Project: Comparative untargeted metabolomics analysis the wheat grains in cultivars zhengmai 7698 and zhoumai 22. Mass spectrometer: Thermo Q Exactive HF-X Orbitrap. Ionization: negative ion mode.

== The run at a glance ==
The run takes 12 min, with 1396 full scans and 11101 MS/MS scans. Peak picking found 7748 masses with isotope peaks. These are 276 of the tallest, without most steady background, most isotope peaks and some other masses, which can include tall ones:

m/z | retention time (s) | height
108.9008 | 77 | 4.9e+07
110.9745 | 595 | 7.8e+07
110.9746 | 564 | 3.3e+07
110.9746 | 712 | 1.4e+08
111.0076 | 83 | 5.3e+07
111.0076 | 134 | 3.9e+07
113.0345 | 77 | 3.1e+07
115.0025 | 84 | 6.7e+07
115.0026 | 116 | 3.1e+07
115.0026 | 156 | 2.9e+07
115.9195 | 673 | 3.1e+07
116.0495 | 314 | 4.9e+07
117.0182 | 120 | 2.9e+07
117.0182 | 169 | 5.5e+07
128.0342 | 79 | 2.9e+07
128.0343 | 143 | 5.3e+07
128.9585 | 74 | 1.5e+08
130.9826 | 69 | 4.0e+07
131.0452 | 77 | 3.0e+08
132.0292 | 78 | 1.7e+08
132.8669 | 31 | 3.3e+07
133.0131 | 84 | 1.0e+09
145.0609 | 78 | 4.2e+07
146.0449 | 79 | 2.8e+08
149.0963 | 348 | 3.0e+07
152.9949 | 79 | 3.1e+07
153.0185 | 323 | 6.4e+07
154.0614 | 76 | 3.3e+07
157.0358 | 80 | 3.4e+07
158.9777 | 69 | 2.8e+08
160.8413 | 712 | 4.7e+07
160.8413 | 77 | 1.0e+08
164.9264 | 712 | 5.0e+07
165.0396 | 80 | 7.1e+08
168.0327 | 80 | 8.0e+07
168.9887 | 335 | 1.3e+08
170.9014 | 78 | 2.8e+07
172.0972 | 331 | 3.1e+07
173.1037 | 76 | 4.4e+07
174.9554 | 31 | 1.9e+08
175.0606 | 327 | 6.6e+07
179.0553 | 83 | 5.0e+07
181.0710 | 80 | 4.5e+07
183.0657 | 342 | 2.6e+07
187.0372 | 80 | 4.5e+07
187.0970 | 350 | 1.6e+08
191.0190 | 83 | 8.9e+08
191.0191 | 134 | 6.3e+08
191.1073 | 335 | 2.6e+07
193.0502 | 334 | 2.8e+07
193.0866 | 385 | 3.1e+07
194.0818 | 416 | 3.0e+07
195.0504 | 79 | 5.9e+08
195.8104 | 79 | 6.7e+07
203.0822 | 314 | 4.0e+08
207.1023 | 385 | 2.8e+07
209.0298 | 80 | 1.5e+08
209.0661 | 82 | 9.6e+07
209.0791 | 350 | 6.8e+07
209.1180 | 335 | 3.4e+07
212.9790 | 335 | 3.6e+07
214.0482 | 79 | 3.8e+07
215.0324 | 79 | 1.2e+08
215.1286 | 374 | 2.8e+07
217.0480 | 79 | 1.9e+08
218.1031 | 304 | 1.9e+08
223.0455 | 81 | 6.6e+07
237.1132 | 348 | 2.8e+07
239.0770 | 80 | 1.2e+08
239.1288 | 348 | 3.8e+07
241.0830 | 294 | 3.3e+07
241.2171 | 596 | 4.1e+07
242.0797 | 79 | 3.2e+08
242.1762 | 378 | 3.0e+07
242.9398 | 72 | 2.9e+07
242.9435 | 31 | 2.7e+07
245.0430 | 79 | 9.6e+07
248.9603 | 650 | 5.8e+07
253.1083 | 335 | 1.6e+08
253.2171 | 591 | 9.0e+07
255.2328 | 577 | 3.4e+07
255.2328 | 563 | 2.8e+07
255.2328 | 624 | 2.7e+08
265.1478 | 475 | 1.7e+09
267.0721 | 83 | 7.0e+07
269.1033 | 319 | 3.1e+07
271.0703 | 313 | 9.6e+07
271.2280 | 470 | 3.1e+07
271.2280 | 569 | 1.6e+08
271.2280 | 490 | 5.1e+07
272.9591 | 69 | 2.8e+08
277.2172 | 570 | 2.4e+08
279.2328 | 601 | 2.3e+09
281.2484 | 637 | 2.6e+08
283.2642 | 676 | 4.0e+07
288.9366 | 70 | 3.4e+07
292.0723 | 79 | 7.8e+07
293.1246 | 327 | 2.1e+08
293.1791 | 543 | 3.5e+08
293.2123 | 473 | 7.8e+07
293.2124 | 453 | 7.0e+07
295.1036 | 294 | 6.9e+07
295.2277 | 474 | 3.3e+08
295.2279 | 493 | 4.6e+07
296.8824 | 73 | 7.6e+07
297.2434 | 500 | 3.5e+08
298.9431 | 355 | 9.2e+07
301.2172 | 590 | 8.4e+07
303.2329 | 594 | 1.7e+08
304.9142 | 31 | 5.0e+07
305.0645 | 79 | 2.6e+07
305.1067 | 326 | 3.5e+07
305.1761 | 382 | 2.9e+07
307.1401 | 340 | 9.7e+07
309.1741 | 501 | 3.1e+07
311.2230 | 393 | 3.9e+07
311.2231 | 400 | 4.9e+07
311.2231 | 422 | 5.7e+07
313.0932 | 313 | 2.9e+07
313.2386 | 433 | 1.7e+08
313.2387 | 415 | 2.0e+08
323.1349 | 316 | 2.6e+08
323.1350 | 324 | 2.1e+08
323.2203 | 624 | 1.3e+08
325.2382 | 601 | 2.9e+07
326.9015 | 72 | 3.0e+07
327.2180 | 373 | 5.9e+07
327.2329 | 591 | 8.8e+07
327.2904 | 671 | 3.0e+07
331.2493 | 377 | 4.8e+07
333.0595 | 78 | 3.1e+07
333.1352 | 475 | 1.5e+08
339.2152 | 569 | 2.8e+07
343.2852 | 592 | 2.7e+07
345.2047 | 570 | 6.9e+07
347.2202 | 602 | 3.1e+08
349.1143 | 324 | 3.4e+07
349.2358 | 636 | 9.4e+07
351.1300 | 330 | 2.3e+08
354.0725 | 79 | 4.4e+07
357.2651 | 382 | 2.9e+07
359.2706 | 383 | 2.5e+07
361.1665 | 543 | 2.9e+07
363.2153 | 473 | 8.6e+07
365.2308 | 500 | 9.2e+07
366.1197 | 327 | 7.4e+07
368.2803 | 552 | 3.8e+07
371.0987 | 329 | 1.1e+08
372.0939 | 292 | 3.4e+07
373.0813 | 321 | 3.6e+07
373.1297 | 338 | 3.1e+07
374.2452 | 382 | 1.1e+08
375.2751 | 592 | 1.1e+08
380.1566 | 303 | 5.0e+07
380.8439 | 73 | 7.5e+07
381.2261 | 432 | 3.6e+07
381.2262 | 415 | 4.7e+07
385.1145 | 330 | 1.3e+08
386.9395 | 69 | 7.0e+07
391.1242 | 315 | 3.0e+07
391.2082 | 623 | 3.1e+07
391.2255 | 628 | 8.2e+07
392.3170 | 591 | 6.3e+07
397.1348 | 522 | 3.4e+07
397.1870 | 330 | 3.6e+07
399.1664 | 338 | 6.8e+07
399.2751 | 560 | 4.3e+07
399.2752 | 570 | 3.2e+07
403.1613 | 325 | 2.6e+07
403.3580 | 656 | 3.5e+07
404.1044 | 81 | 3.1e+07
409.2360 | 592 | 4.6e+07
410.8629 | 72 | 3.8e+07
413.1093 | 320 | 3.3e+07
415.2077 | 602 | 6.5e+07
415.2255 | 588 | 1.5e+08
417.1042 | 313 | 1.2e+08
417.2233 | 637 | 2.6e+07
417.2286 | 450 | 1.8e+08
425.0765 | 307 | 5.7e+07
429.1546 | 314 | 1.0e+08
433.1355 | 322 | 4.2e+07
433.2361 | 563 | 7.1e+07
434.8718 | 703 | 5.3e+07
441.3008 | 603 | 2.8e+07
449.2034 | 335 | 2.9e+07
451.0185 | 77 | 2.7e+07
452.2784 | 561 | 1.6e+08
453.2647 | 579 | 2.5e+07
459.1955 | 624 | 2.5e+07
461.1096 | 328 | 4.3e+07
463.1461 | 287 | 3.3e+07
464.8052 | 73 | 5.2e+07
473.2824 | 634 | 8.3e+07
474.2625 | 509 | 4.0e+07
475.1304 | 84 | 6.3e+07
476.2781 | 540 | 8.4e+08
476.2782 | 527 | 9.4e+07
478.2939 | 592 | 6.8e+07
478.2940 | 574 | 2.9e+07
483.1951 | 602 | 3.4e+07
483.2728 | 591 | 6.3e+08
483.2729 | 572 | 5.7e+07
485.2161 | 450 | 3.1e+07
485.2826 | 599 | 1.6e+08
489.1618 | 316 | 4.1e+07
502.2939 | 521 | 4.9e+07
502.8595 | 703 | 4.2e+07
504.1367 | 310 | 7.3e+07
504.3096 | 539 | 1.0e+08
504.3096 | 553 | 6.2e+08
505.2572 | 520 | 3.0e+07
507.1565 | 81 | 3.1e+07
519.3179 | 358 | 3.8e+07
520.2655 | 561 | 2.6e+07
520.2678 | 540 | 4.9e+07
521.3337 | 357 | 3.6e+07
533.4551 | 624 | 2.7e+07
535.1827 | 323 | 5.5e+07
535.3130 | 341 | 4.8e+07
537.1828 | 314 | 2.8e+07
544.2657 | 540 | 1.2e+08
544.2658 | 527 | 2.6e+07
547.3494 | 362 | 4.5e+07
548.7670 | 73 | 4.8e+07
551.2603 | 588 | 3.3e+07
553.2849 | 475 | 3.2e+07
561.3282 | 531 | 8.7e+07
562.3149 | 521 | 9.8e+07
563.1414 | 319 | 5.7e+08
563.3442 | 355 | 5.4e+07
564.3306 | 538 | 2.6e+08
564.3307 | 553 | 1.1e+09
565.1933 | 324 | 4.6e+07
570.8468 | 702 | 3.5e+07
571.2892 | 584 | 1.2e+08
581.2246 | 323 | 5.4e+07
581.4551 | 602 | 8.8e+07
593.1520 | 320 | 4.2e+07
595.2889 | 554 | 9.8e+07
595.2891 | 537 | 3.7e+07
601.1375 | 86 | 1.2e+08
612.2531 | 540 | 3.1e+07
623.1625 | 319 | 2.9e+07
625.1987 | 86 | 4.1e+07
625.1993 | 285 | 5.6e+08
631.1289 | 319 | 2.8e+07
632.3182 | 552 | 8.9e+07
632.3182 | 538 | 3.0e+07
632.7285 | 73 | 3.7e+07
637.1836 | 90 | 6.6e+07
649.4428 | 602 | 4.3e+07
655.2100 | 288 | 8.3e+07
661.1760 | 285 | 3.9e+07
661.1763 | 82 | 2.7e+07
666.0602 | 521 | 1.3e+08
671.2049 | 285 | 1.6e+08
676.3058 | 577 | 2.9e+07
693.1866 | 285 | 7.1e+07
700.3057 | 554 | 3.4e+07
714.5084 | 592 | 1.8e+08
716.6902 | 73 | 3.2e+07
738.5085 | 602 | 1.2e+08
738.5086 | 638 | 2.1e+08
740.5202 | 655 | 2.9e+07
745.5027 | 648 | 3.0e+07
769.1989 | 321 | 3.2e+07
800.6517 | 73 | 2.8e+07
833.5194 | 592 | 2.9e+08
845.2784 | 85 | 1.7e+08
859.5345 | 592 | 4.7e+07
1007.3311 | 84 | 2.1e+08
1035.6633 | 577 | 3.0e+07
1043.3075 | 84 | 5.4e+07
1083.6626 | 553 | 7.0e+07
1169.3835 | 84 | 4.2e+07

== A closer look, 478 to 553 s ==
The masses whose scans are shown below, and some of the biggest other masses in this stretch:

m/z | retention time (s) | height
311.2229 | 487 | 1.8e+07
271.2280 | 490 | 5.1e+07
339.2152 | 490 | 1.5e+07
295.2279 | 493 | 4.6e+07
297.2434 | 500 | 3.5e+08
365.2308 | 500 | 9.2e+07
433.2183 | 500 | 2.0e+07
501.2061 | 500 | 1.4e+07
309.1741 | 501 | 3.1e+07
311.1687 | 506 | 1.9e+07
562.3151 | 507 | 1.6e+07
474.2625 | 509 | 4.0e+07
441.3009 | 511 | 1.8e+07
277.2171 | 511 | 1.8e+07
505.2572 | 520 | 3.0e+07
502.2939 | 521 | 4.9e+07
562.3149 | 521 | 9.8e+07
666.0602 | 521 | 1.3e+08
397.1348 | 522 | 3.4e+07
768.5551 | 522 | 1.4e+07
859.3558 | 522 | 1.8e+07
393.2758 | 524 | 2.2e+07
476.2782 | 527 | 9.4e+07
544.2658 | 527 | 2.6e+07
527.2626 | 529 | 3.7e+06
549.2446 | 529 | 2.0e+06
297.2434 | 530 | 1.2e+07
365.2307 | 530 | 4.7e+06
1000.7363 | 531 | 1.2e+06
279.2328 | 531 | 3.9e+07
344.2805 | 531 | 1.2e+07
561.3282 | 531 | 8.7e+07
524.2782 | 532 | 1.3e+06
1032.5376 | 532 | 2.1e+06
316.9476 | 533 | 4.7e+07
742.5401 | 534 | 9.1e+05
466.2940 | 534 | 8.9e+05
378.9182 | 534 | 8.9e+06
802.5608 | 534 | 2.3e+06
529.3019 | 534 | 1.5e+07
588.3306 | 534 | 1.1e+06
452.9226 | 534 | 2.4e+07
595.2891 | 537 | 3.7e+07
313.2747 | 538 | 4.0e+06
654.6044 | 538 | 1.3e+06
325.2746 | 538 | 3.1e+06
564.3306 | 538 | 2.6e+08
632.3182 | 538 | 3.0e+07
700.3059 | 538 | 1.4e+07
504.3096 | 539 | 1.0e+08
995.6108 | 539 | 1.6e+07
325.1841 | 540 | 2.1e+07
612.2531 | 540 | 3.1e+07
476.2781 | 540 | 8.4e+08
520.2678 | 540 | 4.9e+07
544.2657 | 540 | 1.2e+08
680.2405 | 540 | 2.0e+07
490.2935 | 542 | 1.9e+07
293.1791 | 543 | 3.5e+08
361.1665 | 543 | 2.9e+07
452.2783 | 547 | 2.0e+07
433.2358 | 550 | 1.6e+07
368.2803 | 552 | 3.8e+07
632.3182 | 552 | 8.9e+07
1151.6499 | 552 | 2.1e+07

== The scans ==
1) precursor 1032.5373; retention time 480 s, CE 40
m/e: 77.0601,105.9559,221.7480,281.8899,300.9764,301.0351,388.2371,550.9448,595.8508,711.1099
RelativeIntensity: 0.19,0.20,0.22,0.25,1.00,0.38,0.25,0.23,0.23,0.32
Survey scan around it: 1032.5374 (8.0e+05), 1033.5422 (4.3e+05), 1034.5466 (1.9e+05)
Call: Best ion formula, uncertain: C50H82NO21-.

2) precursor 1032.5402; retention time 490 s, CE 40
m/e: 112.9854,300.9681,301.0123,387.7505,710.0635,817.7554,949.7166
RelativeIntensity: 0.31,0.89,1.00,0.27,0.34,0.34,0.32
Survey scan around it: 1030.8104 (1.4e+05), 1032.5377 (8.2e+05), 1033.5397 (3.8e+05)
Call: [M-H]- of C50H83NO21; a weak lead is Tomatine, CC1CCC2(NC1)OC1CC3C4CCC5CC(OC6OC(CO)C(OC7OC(CO)C(O)C(OC8OCC(O)C(O)C8O)C7OC7OC(CO)C(O)C(O)C7O)C(O)C6O)CCC5(C)C4CCC3(C)C1C2C or something close to it. Estimated probability 0.65.
Structure candidates for C50H83NO21 [M-H]-, most likely first:
- Tomatine, CC1CCC2(NC1)OC1CC3C4CCC5CC(OC6OC(CO)C(OC7OC(CO)C(O)C(OC8OCC(O)C(O)C8O)C7OC7OC(CO)C(O)C(O)C7O)C(O)C6O)CCC5(C)C4CCC3(C)C1C2C (0.45)
- not listed (0.55)

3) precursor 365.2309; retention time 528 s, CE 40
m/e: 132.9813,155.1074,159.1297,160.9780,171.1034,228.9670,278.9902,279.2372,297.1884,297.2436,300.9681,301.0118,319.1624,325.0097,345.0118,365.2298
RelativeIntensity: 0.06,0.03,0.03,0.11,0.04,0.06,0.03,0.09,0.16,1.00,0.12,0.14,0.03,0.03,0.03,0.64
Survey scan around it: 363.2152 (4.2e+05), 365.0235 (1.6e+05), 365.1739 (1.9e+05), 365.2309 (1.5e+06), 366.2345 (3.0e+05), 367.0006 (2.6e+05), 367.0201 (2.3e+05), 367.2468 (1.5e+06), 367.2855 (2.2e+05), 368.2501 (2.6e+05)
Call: The ion is C19H34NaO5-. This ion alone may not settle the call.

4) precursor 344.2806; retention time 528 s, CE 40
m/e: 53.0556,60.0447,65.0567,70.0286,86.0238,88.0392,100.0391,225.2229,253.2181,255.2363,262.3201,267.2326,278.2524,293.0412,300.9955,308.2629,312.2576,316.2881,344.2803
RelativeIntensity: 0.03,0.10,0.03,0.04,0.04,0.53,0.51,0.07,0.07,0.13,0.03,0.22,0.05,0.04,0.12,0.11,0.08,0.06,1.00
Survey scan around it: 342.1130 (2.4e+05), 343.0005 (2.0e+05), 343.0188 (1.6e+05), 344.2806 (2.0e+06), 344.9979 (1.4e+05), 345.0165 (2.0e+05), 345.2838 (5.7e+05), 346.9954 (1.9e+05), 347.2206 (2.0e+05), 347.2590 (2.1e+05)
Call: C19H38NO4-; most likely C19H39NO4 as [M-H]-. No structure assigned. This ion alone may not settle the call. Estimated probability 0.70.
Peak formulas, by exact mass:
- 60.0447 = C2H6NO-
- 70.0286 = C3H4NO-
- 86.0238 = C3H4NO2-
- 88.0392 = C3H6NO2-
- 100.0391 = C4H6NO2-
- 344.2803 = C19H38NO4- (precursor)

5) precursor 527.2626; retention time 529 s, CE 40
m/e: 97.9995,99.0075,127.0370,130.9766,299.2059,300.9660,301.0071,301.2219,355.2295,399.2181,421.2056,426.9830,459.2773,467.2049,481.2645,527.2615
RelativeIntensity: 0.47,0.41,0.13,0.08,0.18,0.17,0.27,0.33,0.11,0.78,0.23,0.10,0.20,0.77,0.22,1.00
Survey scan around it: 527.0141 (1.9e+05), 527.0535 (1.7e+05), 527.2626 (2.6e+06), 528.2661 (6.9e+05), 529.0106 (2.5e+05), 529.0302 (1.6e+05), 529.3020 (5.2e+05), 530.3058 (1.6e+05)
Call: The ion is C23H44O11P-. This ion alone may not settle the call.

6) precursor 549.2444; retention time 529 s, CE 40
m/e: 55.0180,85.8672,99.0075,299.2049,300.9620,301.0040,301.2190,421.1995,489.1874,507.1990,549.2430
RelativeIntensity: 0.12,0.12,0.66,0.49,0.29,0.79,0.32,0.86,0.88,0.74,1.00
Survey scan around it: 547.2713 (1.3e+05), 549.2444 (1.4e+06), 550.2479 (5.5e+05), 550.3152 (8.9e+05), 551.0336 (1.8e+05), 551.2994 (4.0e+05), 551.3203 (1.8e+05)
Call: Best ion formula, uncertain: C23H43NaO11P-. This ion alone may not settle the call.

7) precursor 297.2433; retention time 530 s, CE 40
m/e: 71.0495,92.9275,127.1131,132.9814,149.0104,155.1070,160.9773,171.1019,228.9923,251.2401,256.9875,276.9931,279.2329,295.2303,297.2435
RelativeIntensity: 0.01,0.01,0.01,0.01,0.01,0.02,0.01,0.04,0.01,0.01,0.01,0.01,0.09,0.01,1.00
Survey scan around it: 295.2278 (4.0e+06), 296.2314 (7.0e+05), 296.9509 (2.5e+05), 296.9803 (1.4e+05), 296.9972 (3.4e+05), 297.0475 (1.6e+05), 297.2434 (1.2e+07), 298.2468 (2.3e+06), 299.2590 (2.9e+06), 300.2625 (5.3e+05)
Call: [M-H]- of FA 18:1+1O (C18H34O3); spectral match. CCCCCCCCC1OC1CCCCCCCC(=O)O.
Peak formulas, by exact mass:
- 155.1070 = C9H15O2-
- 171.1019 = C9H15O3-
- 297.2435 = C18H33O3- (precursor)

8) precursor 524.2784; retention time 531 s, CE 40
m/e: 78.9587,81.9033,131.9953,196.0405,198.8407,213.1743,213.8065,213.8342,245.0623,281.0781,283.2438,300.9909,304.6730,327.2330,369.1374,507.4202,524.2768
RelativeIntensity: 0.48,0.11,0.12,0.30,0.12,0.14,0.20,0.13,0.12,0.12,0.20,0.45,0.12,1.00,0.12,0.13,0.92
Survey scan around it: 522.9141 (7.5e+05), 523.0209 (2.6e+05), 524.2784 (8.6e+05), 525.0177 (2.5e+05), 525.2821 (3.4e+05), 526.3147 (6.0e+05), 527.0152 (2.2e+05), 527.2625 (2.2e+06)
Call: The ion is C27H43NO7P-. A better scan would help confirm this.

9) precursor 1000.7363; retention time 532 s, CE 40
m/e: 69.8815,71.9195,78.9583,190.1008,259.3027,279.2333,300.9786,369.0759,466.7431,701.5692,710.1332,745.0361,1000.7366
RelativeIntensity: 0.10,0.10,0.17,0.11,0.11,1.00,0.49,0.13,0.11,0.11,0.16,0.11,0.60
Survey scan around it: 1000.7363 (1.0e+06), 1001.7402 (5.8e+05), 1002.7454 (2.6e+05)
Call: Best ion formula, uncertain: C59H103NO9P-.

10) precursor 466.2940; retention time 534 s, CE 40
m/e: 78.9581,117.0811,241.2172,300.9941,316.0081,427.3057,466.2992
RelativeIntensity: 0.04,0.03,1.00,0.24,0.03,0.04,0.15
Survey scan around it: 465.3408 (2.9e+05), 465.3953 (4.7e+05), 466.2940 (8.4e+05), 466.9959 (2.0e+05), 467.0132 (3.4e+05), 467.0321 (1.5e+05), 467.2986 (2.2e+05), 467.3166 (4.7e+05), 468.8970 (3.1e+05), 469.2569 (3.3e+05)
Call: Best ion formula, uncertain: C22H45NO7P-.

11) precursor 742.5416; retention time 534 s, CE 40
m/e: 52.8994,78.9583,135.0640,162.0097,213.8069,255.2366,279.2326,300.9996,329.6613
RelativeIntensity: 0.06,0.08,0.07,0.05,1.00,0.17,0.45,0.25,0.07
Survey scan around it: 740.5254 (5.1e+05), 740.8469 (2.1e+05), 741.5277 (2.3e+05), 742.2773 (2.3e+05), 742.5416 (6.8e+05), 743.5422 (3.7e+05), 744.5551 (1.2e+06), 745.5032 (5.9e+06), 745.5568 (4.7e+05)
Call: Best ion formula, uncertain: C41H77NO8P-. A better scan would help confirm this. Some main peaks are unassigned, so the spectrum may be mixed.

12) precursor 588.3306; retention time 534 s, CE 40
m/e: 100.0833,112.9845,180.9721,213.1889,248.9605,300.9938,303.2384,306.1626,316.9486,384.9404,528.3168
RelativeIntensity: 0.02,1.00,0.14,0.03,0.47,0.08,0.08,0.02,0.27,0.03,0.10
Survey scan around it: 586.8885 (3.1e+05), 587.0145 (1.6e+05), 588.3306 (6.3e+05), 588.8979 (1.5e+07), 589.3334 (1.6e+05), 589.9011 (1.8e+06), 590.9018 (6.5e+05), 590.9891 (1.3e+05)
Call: Best ion formula, uncertain: C29H51NO9P-. The call may need more than this one scan. Some main peaks are unassigned, so the spectrum may be mixed. The spectrum may be mixed.

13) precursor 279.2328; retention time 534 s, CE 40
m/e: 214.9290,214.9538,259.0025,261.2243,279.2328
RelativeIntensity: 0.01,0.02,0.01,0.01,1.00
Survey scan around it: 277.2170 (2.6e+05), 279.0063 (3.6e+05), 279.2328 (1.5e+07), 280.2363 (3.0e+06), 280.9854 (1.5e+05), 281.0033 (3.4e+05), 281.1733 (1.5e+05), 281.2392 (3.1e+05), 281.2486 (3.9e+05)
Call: The ion is C18H31O2-. May be an in-source fragment.

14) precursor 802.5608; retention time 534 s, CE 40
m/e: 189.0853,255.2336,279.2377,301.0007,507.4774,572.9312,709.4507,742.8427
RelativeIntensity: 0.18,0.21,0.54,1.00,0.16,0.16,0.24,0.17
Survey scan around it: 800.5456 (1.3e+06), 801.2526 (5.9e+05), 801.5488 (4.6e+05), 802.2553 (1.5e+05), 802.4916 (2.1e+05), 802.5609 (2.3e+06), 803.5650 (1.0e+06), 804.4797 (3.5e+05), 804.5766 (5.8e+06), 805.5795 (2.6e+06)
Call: The ion is C43H81NO10P-. A better scan would help confirm this.

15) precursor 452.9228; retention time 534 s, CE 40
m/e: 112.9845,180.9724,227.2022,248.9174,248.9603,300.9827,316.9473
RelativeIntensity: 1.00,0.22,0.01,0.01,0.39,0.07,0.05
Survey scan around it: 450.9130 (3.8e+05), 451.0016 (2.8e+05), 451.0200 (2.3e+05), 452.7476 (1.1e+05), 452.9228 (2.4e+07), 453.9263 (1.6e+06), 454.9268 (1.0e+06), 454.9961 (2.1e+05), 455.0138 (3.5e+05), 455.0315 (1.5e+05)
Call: Likely inorganic or metal-containing ion. Estimated probability 0.80.

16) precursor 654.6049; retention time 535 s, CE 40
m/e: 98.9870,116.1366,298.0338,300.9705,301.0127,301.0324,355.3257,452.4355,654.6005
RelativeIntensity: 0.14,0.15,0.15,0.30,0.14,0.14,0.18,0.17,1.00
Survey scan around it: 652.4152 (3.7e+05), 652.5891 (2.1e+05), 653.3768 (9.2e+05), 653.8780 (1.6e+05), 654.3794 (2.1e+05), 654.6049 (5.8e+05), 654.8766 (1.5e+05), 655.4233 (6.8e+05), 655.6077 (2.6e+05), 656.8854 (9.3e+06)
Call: Best ion formula, uncertain: C40H80NO5-.

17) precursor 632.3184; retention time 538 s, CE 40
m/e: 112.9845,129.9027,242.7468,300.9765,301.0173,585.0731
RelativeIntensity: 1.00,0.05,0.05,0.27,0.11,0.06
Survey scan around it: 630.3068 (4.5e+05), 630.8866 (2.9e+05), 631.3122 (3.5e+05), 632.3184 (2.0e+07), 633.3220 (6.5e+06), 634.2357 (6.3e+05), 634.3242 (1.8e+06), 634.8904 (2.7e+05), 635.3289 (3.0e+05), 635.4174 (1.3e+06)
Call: The ion is C28H52NNaO11P-. This ion alone may not settle the call. Estimated probability 0.98.
Peak formulas, by exact mass:
- 112.9845 = C2H2NaO4-

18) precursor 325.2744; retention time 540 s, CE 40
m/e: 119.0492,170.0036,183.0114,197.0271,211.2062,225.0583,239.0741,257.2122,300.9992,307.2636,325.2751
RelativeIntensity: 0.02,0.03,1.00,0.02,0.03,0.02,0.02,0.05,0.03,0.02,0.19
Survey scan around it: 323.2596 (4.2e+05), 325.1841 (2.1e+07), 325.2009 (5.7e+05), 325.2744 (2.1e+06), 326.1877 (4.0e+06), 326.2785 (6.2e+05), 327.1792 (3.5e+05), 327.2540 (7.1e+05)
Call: Best ion formula, uncertain: C20H37O3-. The spectrum may be mixed.

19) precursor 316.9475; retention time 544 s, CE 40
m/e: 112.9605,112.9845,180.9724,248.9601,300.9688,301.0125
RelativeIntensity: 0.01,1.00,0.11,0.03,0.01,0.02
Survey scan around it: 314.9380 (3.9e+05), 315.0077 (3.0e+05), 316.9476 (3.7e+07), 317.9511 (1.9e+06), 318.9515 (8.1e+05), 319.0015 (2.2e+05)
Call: Probably not a sample metabolite as such: salt cluster ion, C5HO6F6Na2-. Estimated probability 0.95.

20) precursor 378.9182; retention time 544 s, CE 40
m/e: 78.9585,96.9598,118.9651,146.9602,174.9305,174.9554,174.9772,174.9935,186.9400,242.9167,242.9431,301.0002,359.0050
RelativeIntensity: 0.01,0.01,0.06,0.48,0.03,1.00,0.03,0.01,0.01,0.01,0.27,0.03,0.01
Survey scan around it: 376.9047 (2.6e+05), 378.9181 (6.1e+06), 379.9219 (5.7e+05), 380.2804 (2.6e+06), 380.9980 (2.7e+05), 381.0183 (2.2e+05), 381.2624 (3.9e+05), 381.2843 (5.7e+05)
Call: Likely inorganic or metal-containing ion. Estimated probability 0.80.

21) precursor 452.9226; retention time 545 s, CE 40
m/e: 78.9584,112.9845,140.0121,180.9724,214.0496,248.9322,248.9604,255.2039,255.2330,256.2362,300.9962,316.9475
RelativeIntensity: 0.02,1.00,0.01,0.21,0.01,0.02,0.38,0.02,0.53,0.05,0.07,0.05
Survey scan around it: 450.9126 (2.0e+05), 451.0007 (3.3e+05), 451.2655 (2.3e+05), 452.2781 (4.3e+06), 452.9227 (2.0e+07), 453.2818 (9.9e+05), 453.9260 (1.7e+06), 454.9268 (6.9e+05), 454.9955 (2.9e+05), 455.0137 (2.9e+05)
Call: Likely inorganic or metal-containing ion. Estimated probability 0.80.

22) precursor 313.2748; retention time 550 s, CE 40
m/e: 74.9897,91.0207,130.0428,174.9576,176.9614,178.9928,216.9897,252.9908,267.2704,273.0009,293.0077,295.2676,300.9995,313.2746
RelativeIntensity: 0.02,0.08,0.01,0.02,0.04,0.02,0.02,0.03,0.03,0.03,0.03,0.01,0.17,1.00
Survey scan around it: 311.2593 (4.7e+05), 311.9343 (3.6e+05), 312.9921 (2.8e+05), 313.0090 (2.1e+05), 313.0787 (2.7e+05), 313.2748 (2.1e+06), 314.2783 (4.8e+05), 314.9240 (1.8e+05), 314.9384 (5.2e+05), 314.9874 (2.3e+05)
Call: Best ion formula, uncertain: C19H37O3-. A better scan would help confirm this.

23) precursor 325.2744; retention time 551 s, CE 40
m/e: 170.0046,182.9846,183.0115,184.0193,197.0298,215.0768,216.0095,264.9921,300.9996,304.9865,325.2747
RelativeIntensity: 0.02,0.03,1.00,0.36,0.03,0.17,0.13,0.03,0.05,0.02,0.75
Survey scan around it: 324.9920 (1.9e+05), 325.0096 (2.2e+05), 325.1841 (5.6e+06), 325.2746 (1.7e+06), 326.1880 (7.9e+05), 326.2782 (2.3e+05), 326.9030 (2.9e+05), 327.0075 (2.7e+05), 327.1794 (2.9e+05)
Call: Best ion formula, uncertain: C20H37O3-. The spectrum may be mixed.

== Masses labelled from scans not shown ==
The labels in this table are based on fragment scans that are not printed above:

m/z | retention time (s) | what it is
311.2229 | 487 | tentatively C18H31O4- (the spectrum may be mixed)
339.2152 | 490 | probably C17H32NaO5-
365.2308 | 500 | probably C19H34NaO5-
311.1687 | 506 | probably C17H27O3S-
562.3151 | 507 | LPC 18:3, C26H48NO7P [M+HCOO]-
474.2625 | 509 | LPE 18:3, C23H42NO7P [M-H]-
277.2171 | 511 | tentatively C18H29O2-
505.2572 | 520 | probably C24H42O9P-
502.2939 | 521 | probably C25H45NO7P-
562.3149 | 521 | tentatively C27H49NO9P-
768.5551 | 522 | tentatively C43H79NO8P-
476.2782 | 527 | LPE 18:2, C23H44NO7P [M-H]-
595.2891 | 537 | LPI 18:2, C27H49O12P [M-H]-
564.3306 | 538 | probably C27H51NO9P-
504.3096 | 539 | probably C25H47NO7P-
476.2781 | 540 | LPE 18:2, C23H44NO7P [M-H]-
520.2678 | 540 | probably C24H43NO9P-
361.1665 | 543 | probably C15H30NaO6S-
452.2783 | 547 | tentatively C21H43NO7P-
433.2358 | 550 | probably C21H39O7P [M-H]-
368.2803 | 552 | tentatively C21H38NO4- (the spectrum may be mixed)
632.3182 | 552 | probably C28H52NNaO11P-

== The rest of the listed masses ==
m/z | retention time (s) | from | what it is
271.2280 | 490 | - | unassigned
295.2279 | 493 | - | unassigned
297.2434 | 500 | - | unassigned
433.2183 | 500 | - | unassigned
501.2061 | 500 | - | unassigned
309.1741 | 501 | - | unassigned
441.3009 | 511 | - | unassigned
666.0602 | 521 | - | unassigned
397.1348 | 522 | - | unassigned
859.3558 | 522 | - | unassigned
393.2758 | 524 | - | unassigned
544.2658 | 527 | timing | probably [M-H+HCOONa]- of the molecule that gives 476.2782 (LPE 18:2)
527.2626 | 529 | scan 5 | probably C23H44O11P-
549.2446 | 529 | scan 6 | tentatively C23H43NaO11P-
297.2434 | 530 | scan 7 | putatively FA 18:1+1O, C18H34O3 [M-H]-
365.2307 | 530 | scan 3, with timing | probably [M-H+HCOONa]- of the molecule that gives 297.2434 (putatively FA 18:1+1O)
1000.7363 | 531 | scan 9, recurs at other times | tentatively C59H103NO9P- (perhaps background, or a peak's tail)
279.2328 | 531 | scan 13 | probably C18H31O2-
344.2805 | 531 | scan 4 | probably C19H39NO4 [M-H]-
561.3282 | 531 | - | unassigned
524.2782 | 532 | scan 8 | probably C27H43NO7P-
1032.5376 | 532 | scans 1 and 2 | tentatively Tomatine or an isomer, C50H83NO21 [M-H]-
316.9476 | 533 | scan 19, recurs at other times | probably a salt cluster ion (perhaps background, or a peak's tail)
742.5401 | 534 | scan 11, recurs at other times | tentatively C41H77NO8P- (the spectrum may be mixed) (perhaps background, or a peak's tail)
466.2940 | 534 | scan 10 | tentatively C22H45NO7P-
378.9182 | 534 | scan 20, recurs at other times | probably an inorganic or metal-containing ion (perhaps background, or a peak's tail)
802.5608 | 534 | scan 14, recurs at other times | probably C43H81NO10P- (perhaps background, or a peak's tail)
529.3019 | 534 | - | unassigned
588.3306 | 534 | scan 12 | tentatively C29H51NO9P- (the spectrum may be mixed)
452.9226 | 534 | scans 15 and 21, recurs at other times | probably an inorganic or metal-containing ion (perhaps background, or a peak's tail)
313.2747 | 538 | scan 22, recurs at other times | tentatively C19H37O3- (perhaps background, or a peak's tail)
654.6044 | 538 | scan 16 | tentatively C40H80NO5-
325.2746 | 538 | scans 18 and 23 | tentatively C20H37O3- (the spectrum may be mixed)
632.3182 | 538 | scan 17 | probably C28H52NNaO11P-
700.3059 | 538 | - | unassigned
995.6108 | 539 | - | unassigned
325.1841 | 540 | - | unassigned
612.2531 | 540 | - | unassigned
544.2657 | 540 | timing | probably [M-H+HCOONa]- of the molecule that gives 476.2781 (LPE 18:2)
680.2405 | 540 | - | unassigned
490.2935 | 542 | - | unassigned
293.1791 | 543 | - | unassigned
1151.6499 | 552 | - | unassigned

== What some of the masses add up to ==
- At 527 s, 2 masses probably come from one molecule, LPE 18:2 (C23H44NO7P): 476.2782 [M-H]- and 544.2658 [M-H+HCOONa]-.
- At 530 s, 2 masses probably come from one molecule, putatively FA 18:1+1O (C18H34O3): 297.2434 [M-H]- and 365.2307 [M-H+HCOONa]-.
- At 540 s, 2 masses probably come from one molecule, LPE 18:2 (C23H44NO7P): 476.2781 [M-H]- and 544.2657 [M-H+HCOONa]-.